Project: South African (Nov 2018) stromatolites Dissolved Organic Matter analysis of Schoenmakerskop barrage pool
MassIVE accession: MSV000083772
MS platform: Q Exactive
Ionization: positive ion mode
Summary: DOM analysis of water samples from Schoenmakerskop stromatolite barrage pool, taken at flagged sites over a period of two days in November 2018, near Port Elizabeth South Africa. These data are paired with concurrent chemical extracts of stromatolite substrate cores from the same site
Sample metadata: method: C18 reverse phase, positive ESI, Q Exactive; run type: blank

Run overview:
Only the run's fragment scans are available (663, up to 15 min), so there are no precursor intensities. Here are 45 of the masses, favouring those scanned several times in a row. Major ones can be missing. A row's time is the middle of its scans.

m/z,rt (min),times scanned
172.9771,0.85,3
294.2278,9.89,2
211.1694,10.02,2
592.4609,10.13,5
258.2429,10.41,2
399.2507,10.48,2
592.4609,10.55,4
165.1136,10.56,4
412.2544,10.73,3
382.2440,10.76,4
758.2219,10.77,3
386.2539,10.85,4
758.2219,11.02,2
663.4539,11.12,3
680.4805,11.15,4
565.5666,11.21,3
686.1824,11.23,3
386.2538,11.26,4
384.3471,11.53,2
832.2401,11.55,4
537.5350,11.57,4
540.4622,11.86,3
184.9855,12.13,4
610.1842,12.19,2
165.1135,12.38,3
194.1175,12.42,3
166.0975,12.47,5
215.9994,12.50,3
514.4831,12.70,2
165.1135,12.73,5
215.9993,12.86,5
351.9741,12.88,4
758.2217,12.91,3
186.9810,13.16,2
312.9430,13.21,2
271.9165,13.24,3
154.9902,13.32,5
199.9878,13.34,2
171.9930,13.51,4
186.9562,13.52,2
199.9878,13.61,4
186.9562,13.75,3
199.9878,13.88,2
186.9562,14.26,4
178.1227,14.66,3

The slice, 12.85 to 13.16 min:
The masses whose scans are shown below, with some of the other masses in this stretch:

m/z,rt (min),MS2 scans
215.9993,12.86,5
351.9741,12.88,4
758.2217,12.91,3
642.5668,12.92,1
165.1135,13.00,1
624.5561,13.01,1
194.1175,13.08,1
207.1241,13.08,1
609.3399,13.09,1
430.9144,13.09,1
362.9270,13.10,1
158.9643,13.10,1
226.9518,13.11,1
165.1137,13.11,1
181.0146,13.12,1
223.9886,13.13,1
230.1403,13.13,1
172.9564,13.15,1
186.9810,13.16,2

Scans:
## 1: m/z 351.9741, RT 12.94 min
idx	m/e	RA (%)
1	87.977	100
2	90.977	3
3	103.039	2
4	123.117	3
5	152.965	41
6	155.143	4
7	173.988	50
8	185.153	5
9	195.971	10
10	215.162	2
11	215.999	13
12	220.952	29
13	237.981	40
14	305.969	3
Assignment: Likely inorganic or metal-containing ion. Confidence 0.80.

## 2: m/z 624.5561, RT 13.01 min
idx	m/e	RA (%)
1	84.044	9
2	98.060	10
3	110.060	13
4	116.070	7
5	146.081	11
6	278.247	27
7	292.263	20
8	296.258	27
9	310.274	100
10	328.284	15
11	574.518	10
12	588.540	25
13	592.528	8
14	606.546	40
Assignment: Tentatively the lipid Cer 38:2;O4 (C38H73NO5, [M+H]+). Confidence 0.56.
Peaks: 606.546 = C38H72NO4+ | 574.518 = C37H68NO3+ | 328.284 = C19H38NO3+ | 310.274 = C19H36NO2+ | 296.258 = C18H34NO2+ | 292.263 = C19H34NO+ | 278.247 = C18H32NO+ | 146.081 = C6H12NO3+ | 116.070 = C5H10NO2+ | 110.060 = C6H8NO+ | 98.060 = C5H8NO+ | 84.044 = C4H6NO+

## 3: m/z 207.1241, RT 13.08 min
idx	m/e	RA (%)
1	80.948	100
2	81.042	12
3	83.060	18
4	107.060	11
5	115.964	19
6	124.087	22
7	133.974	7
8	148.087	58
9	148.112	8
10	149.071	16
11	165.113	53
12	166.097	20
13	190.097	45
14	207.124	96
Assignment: Composition C10H15N4O+; not identified further. Confidence 1.00.
Peaks: 207.124 = C10H15N4O+ (precursor) | 190.097 = C10H12N3O+ | 166.097 = C8H12N3O+ | 165.113 = C8H13N4+ | 149.071 = C8H9N2O+ | 148.087 = C8H10N3+ | 124.087 = C6H10N3+ | 107.060 = C6H7N2+ | 83.060 = C4H7N2+

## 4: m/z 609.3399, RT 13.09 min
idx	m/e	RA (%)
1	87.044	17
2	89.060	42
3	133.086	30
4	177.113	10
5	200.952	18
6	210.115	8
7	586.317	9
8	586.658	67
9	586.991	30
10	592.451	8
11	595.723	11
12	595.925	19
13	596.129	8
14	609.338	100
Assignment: Composition C34H50NaO8+; not identified further. This ion alone may not settle the call.

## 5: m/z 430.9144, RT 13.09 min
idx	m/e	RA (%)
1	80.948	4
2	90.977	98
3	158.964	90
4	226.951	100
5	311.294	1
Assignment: Likely salt cluster ion. Confidence 0.84.

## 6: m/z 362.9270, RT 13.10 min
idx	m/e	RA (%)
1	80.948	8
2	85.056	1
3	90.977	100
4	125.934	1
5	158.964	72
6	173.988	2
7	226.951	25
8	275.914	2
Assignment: Likely salt cluster ion. Confidence 0.94.

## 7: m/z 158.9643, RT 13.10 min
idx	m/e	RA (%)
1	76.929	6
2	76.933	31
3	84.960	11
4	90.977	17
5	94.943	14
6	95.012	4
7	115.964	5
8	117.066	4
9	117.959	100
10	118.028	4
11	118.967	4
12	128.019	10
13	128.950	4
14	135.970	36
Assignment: Likely salt cluster ion. Confidence 0.80.

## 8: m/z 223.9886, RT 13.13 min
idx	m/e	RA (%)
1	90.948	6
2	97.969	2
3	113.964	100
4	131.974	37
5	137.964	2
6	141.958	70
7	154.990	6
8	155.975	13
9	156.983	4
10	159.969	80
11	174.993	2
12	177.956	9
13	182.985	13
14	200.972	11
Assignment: Likely inorganic or metal-containing ion. Confidence 0.80.

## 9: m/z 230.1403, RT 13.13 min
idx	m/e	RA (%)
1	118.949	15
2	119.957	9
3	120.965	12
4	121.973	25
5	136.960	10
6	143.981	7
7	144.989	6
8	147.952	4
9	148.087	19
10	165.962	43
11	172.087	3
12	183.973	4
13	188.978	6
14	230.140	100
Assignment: Ion formula probably C12H16N5+. This spectrum alone may not be enough to confirm it.

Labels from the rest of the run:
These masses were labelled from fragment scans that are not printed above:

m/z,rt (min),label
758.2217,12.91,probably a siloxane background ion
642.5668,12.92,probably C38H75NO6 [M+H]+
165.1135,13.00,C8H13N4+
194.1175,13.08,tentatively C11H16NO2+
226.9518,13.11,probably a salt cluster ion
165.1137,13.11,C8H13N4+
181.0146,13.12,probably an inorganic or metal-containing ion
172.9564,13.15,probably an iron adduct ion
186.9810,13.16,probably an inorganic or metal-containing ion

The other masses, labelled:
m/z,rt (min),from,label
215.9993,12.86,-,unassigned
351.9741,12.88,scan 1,probably an inorganic or metal-containing ion
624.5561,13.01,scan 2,"tentatively Cer 38:2;O4, C38H73NO5 [M+H]+"
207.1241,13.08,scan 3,C10H15N4O+
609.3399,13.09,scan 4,probably C34H50NaO8+
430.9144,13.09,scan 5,probably a salt cluster ion
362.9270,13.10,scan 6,probably a salt cluster ion
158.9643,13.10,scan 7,probably a salt cluster ion
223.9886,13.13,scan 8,probably an inorganic or metal-containing ion
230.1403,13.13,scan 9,tentatively C12H16N5+